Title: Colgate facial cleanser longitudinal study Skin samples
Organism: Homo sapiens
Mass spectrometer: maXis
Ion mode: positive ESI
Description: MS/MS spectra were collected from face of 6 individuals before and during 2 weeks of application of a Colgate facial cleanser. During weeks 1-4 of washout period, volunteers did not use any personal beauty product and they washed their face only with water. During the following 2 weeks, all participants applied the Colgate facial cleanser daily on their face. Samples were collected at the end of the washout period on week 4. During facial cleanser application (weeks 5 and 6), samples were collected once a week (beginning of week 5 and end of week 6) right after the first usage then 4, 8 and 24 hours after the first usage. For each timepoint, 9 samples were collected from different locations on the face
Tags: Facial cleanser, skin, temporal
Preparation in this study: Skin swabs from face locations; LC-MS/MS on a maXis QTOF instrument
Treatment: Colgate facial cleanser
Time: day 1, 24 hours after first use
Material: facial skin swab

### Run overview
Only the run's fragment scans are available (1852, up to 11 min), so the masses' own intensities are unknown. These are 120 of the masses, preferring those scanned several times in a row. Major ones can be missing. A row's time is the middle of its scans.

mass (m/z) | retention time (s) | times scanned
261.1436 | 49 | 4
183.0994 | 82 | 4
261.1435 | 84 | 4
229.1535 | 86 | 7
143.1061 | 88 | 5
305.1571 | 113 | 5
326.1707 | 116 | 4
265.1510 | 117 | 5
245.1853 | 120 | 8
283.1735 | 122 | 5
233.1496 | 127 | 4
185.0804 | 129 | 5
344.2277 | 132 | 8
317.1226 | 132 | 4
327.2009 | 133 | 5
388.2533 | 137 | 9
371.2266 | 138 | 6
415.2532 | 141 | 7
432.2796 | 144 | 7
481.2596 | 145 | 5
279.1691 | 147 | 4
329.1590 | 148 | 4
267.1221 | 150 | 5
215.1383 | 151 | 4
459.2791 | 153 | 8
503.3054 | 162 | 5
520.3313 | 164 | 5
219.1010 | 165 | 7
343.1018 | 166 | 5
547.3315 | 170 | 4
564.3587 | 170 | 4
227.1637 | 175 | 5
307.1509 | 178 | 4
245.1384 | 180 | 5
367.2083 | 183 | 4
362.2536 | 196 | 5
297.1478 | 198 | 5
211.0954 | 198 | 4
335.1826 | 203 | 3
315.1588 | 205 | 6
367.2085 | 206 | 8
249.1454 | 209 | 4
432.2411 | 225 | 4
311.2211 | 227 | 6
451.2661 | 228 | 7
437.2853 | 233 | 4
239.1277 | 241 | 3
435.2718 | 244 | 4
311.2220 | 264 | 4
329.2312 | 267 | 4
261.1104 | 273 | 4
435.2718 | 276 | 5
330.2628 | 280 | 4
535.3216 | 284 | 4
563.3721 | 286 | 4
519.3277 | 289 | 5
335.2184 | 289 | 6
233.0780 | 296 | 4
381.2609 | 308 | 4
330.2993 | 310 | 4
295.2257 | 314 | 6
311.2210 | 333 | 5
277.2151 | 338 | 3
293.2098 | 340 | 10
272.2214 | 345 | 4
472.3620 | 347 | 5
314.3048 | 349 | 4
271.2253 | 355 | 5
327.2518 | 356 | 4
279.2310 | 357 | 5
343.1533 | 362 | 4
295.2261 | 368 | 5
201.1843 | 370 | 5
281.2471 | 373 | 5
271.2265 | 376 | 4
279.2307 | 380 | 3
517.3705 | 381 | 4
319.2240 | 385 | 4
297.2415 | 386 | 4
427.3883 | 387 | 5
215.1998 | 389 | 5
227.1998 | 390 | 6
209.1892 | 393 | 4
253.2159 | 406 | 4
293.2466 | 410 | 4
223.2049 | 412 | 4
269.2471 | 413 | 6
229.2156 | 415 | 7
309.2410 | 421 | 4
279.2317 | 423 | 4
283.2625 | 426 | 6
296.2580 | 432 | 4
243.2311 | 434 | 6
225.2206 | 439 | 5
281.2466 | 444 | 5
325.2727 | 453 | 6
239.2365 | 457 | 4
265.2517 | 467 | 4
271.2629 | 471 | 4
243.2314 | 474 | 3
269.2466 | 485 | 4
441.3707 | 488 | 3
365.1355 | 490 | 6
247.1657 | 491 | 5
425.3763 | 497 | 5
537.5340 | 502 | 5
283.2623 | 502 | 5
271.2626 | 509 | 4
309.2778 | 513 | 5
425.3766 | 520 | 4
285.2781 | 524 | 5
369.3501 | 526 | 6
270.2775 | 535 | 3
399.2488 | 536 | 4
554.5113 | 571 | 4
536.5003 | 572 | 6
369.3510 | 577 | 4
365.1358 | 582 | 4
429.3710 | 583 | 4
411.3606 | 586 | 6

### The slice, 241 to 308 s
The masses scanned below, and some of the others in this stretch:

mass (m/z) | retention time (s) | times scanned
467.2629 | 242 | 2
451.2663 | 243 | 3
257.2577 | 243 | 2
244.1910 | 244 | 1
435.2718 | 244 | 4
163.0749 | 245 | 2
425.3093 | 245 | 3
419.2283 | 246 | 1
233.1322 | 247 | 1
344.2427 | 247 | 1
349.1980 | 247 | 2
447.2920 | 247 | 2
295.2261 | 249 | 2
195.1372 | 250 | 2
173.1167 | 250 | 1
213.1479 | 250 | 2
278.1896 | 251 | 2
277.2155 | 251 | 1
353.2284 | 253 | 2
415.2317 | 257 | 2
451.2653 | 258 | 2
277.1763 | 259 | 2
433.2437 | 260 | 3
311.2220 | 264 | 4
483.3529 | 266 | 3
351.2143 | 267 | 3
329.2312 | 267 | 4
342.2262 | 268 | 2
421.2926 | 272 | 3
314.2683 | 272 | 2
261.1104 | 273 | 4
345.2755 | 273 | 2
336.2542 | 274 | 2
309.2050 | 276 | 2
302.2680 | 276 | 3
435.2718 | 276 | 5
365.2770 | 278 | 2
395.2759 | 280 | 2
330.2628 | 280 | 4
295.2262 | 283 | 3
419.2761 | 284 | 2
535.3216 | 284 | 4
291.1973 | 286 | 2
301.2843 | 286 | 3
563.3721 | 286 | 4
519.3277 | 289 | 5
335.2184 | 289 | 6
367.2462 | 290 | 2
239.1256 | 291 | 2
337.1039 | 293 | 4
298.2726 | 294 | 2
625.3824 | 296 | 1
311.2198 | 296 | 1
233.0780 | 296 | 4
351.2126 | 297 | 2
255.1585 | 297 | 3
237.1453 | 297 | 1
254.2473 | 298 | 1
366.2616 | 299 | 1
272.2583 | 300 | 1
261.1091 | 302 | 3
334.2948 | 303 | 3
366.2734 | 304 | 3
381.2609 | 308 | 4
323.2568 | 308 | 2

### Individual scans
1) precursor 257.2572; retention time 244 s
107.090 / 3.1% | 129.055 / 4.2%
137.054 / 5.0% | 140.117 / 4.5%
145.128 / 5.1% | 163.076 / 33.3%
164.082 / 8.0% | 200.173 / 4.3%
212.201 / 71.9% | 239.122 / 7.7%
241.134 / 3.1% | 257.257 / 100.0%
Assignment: Ion C15H33N2O+, likely [M+H]+ of C15H32N2O; structure open. A better scan would help confirm this.
Chance of each structure for C15H32N2O [M+H]+:
  N-[3-(dimethylamino)propyl]decanamide, CCCCCCCCCC(=O)NCCCN(C)C: 23%
  N-[2-(dimethylamino)ethyl]undecanamide, CCCCCCCCCCC(=O)NCCN(C)C: 6%
  something else: 71%
Fragment ions:
  257.257: precursor
  212.201: C13H26NO+ (C2H7N lost)

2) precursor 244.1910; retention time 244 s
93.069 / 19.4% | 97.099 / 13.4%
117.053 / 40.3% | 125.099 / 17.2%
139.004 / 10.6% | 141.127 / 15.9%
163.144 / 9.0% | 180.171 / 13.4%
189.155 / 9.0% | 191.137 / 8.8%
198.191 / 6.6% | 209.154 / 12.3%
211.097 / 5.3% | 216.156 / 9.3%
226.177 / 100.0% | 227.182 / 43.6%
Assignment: The ion is C13H26NO3+.

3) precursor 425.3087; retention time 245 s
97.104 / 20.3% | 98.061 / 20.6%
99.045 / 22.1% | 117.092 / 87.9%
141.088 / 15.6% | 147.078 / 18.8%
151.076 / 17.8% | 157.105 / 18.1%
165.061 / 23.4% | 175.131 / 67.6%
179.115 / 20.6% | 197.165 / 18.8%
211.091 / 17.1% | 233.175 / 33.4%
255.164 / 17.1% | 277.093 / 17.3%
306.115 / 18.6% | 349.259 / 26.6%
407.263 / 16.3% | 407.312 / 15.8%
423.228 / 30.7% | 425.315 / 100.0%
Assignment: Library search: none. No confident formula. By mass alone: 117.092 C6H13O2+.

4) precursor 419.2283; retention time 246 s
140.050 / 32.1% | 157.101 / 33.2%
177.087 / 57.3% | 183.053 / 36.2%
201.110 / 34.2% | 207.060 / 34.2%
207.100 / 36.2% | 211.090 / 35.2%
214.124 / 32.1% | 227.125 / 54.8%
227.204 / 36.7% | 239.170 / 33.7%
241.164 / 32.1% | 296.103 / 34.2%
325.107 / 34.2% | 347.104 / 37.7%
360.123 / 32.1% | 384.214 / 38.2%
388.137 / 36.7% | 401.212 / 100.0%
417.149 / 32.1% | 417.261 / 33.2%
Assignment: Tentative composition C20H35O9+. A better scan would help confirm this. Some main peaks are unassigned, so the spectrum may be mixed.

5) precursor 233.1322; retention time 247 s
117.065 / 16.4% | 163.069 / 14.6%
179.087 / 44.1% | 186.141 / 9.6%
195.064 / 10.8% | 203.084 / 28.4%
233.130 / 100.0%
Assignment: The ion is C18H17+. A better scan would help confirm this.

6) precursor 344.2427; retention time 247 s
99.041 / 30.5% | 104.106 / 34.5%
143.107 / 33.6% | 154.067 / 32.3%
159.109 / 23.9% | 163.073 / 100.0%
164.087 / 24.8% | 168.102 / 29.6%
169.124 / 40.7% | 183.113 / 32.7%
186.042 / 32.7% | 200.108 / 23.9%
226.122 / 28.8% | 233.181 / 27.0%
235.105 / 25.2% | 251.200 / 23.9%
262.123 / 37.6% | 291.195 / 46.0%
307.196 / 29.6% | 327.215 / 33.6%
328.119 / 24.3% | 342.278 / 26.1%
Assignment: Tentative composition C18H34NO5+. Some main peaks are unassigned, so the spectrum may be mixed.

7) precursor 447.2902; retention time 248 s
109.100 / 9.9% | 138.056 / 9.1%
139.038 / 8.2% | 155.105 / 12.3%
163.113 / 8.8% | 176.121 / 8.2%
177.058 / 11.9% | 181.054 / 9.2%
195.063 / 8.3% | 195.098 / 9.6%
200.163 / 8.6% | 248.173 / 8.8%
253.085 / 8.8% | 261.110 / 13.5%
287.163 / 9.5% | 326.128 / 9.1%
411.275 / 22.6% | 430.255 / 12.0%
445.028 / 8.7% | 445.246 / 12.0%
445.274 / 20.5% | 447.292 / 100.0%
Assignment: Tentative composition C21H44NaO8+. This ion alone may not settle the call.

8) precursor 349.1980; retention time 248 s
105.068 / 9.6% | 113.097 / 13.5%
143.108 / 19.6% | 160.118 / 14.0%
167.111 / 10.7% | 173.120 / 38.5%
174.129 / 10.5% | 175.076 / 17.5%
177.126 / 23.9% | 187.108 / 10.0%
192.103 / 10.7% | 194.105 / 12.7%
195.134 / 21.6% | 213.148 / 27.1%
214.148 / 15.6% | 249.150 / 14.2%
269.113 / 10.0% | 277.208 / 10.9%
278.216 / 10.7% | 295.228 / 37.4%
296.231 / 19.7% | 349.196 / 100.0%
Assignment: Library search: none. No confident formula. By mass alone: 113.097 C7H13O+.

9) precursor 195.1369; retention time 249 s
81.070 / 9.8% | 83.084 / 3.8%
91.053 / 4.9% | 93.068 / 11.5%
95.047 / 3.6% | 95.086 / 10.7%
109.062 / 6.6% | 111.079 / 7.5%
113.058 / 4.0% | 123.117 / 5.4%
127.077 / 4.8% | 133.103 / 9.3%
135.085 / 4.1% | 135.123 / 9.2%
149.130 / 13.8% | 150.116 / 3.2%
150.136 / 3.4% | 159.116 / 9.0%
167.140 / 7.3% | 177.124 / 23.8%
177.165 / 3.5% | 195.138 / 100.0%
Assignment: The ion is C12H19O2+.

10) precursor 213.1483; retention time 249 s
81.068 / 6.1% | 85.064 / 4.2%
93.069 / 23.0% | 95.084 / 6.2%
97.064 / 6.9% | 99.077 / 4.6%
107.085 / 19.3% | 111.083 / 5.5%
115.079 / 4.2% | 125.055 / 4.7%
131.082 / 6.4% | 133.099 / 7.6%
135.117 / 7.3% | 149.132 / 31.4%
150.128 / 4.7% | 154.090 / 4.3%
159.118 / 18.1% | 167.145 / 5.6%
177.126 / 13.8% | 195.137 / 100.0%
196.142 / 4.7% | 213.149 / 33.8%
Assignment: Ion C12H21O3+, likely [M+H]+ of C12H20O3; structure open.
Chance of each structure:
  Dodecanedioic acid, O=C(O)CCCCCCCCCCC(=O)O as [M+H-H2O]+: 17%
  oxacyclotridecane-2,9-dione, O=C1CCCCCCC(=O)OCCCC1 as [M+H]+: 5%
  something else: 78%
Fragment ions:
  213.149: precursor
  195.137: C12H19O2+ (H2O lost)
  177.126: C12H17O+ (2 H2O lost)
  159.118: C12H15+ (3 H2O lost)
  149.132: C11H17+ (CH2O2 + H2O lost)
  135.117: C10H15+ (C2H6O3 lost)
  107.085: C8H11+
  97.064: C6H9O+
  93.069: C7H9+
  85.064: C5H9O+

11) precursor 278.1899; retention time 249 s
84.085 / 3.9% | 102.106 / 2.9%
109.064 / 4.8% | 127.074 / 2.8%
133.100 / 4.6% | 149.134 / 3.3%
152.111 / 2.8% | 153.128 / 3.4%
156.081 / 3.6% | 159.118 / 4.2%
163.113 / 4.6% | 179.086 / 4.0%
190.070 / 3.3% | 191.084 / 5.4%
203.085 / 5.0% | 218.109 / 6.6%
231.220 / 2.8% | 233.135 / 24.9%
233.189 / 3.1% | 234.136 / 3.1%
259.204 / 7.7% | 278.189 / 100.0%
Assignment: Tentative composition C20H24N+.

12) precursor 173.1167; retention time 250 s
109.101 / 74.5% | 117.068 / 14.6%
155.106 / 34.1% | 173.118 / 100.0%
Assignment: Ion C9H17O3+, likely [M+H]+ of C9H16O3; structure open.
Chance of each structure for C9H16O3 [M+H]+:
  Hexacyclonate, O=C(O)CC1(CO)CCCCC1: 12%
  5-ethyl-3-(2-hydroxypropyl)oxolan-2-one, CCC1CC(CC(C)O)C(=O)O1: 3%
  something else: 85%
Fragment ions:
  173.118: precursor
  155.106: C9H15O2+ (H2O lost)
  109.101: C8H13+ (CH2O2 + H2O lost)

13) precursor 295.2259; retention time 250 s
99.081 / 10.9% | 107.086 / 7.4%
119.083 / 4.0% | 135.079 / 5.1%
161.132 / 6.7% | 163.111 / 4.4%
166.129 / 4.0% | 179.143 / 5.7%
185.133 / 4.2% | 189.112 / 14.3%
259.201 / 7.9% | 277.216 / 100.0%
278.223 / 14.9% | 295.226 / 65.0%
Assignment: Ion C18H31O3+, likely [M+H]+ of C18H30O3; structure open.
Fragment ions:
  295.226: precursor
  277.216: C18H29O2+ (H2O lost)
  179.143: C12H19O+
  163.111: C11H15O+
  161.132: C12H17+
  135.079: C9H11O+
  107.086: C8H11+
  99.081: C6H11O+

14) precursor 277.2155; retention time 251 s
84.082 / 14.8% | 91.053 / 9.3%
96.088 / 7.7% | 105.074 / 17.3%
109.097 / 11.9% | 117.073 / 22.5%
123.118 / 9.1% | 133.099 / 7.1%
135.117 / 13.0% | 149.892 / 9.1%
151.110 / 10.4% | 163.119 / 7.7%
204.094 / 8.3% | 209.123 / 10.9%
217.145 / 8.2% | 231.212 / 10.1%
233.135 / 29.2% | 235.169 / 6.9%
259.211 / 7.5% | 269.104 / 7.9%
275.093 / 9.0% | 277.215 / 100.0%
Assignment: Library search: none. No confident formula. Precursor loses C3H6 to 235.169, CH2O2 to 231.212. By mass alone: 135.117 C10H15+, 84.082 C5H10N+. Commonly read as 84.082 (lysine or pipecolate immonium), though other structures fit.

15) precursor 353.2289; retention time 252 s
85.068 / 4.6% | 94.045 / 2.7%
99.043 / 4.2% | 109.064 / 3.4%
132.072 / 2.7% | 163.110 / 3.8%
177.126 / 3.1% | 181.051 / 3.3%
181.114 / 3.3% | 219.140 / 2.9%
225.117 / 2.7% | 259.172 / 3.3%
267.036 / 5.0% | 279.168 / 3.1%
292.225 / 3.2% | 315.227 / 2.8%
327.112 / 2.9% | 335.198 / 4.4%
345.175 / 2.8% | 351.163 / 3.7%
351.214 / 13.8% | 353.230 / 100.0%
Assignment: Tentative composition C20H33O5+. A better scan would help confirm this.

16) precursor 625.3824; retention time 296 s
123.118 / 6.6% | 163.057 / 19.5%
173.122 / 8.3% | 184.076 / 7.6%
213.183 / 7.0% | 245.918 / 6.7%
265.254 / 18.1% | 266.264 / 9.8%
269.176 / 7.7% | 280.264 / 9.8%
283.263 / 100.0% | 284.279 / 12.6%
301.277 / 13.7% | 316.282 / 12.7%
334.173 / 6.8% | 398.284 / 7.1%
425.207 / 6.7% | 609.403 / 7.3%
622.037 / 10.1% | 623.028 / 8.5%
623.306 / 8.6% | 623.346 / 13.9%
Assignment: Tentative composition C30H57O13+. A better scan would help confirm this.
Chance of each structure for C30H56O13 [M+H]+:
  CC(CCCCCCCCCCCCCCCC(=O)O)OC1OC(CO)C(O)C(O)C1OC1OC(CO)C(O)C(O)C1O: 27%
  CCC(CCCCCCCCCCCCCCC(=O)O)OC1OC(CO)C(O)C(O)C1OC1OC(CO)C(O)C(O)C1O: 9%
  O=C(O)CCCCCCCCCCCCCCCCCOC1OC(CO)C(O)C(O)C1OC1OC(CO)C(O)C(O)C1O: 8%
  CC(CCCCCCC=CCCCCCCCC(O)O)OC1OC(CO)C(O)C(O)C1OC1OC(CO)C(O)C(O)C1O: 4%
  something else: 52%
Fragment ions:
  283.263: C18H35O2+
  269.176: C15H25O4+
  265.254: C18H33O+
  213.183: C13H25O2+
  123.118: C9H15+

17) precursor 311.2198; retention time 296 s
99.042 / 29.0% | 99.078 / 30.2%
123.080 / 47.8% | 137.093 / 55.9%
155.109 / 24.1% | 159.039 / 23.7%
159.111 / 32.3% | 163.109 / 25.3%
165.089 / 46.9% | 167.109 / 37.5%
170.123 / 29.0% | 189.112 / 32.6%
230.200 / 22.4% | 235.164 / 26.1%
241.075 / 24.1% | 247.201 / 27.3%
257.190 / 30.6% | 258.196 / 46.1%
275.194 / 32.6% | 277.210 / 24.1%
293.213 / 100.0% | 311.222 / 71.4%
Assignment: Tentative composition C18H31O4+. Some main peaks are unassigned, so the spectrum may be mixed.

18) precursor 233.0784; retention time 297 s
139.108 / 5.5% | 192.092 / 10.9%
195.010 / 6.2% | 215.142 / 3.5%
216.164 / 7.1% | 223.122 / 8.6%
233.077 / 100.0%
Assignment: Tentative composition C11H14NaO4+. A better scan would help confirm this.

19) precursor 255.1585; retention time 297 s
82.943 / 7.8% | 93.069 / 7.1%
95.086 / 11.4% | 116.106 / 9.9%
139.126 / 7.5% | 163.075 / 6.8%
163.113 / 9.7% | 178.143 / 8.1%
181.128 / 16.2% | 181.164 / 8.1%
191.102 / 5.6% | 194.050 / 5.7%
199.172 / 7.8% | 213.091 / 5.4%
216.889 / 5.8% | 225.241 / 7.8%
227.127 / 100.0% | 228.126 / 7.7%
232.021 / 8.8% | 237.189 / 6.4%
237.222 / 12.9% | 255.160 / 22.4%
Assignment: Tentative composition C14H23O4+.
Chance of each structure for C14H22O4 [M+H]+:
  CCOC(=O)CC1(C)CCC2C1C(=O)OC2(C)C: 14%
  CCCC12CCC(O1)C(C)(C(=O)OCC)C(=O)C2: 6%
  something else: 80%
Fragment ions:
  255.160: precursor
  227.127: C12H19O4+ (C2H4 lost)
  163.113: C11H15O+ (C3H8O3 lost)
  95.086: C7H11+
  93.069: C7H9+

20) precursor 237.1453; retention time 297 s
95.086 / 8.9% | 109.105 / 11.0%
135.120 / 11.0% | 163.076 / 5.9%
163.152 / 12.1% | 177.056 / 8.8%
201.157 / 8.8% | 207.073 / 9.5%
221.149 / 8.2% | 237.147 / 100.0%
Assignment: Tentative composition C12H22NaO3+. This ion alone may not settle the call.

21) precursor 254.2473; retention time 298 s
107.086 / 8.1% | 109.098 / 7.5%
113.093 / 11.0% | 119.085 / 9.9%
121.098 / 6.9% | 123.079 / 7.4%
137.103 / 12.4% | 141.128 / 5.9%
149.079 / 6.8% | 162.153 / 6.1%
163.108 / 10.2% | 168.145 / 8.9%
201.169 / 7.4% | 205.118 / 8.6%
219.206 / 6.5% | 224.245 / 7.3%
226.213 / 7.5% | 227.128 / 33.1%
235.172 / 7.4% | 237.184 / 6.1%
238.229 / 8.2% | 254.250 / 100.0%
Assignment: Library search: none. No confident formula.

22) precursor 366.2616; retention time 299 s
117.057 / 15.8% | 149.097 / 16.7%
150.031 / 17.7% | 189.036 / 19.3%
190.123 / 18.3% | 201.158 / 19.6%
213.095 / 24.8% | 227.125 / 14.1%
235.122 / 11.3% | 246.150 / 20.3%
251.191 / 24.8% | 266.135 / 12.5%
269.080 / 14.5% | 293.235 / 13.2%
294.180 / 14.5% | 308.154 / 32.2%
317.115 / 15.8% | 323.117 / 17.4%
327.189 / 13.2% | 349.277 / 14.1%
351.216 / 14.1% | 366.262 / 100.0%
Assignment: Tentative composition C21H36NO4+. A better scan would help confirm this.

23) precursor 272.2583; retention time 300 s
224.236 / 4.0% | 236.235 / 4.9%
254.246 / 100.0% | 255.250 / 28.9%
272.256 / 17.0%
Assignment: A weak lead: SPB 16:1;O2, C16H33NO2, [M+H]+.
Fragment ions:
  272.256: precursor
  254.246: C16H32NO+ (H2O lost)
  236.235: C16H30N+ (2 H2O lost)
  224.236: C15H30N+ (CH4O2 lost)

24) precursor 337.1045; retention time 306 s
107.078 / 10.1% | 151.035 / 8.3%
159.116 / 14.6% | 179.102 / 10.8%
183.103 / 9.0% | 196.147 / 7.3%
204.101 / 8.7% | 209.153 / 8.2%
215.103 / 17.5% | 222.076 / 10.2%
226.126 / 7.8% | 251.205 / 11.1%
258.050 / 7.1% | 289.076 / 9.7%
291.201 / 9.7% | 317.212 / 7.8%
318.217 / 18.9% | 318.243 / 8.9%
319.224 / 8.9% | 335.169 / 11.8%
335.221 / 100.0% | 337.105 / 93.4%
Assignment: Tentative composition C18H18NaO5+. This ion alone may not settle the call.

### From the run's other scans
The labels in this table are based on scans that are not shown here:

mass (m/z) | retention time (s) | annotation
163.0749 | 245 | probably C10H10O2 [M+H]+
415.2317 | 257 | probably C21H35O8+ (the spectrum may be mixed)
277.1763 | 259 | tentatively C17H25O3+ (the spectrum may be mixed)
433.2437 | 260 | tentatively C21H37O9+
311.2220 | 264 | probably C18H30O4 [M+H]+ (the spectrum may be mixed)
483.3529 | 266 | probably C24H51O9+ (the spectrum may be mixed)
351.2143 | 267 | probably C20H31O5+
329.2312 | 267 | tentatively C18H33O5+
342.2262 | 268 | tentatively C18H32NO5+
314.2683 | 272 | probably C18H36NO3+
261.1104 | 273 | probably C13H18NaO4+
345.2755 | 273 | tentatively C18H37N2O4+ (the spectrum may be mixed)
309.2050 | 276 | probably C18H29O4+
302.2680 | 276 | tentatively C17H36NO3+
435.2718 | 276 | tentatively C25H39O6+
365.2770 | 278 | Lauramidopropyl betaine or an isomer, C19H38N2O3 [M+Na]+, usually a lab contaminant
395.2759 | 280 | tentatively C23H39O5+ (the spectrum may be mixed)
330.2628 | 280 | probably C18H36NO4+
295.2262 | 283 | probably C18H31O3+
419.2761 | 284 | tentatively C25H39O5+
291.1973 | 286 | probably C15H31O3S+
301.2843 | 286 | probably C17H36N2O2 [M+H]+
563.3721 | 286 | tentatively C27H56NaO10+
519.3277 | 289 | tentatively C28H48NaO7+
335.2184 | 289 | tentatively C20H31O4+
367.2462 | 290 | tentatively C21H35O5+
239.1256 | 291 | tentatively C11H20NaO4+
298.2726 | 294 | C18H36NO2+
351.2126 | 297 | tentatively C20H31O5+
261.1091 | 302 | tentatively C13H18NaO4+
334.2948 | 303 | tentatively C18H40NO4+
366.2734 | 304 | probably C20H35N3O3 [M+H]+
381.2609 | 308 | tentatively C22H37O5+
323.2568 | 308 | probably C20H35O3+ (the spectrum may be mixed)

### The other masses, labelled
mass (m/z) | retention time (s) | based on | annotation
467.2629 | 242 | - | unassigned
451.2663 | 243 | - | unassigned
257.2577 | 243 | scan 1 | probably C15H32N2O [M+H]+
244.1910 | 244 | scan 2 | probably C13H26NO3+
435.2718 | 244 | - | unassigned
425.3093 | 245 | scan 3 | unassigned
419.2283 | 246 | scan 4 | tentatively C20H35O9+ (the spectrum may be mixed)
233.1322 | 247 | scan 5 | probably C18H17+
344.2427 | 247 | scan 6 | tentatively C18H34NO5+ (the spectrum may be mixed)
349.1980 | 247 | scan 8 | unassigned
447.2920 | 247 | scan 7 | tentatively C21H44NaO8+
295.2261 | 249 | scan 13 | probably C18H30O3 [M+H]+
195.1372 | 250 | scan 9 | probably C12H19O2+
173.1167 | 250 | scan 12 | probably C9H16O3 [M+H]+
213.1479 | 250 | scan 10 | probably C12H20O3 [M+H]+
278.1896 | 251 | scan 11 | tentatively C20H24N+
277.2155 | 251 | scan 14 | unassigned
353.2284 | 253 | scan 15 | tentatively C20H33O5+
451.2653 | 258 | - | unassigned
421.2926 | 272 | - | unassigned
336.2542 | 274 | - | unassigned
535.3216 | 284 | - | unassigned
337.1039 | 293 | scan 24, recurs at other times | tentatively C18H18NaO5+ (perhaps background, or a peak's tail)
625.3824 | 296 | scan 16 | tentatively C30H57O13+
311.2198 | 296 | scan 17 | tentatively C18H31O4+ (the spectrum may be mixed)
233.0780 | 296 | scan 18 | tentatively C11H14NaO4+
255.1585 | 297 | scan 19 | tentatively C14H23O4+
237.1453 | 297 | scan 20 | tentatively C12H22NaO3+
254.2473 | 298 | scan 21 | unassigned
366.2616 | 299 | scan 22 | tentatively C21H36NO4+
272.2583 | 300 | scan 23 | tentatively SPB 16:1;O2, C16H33NO2 [M+H]+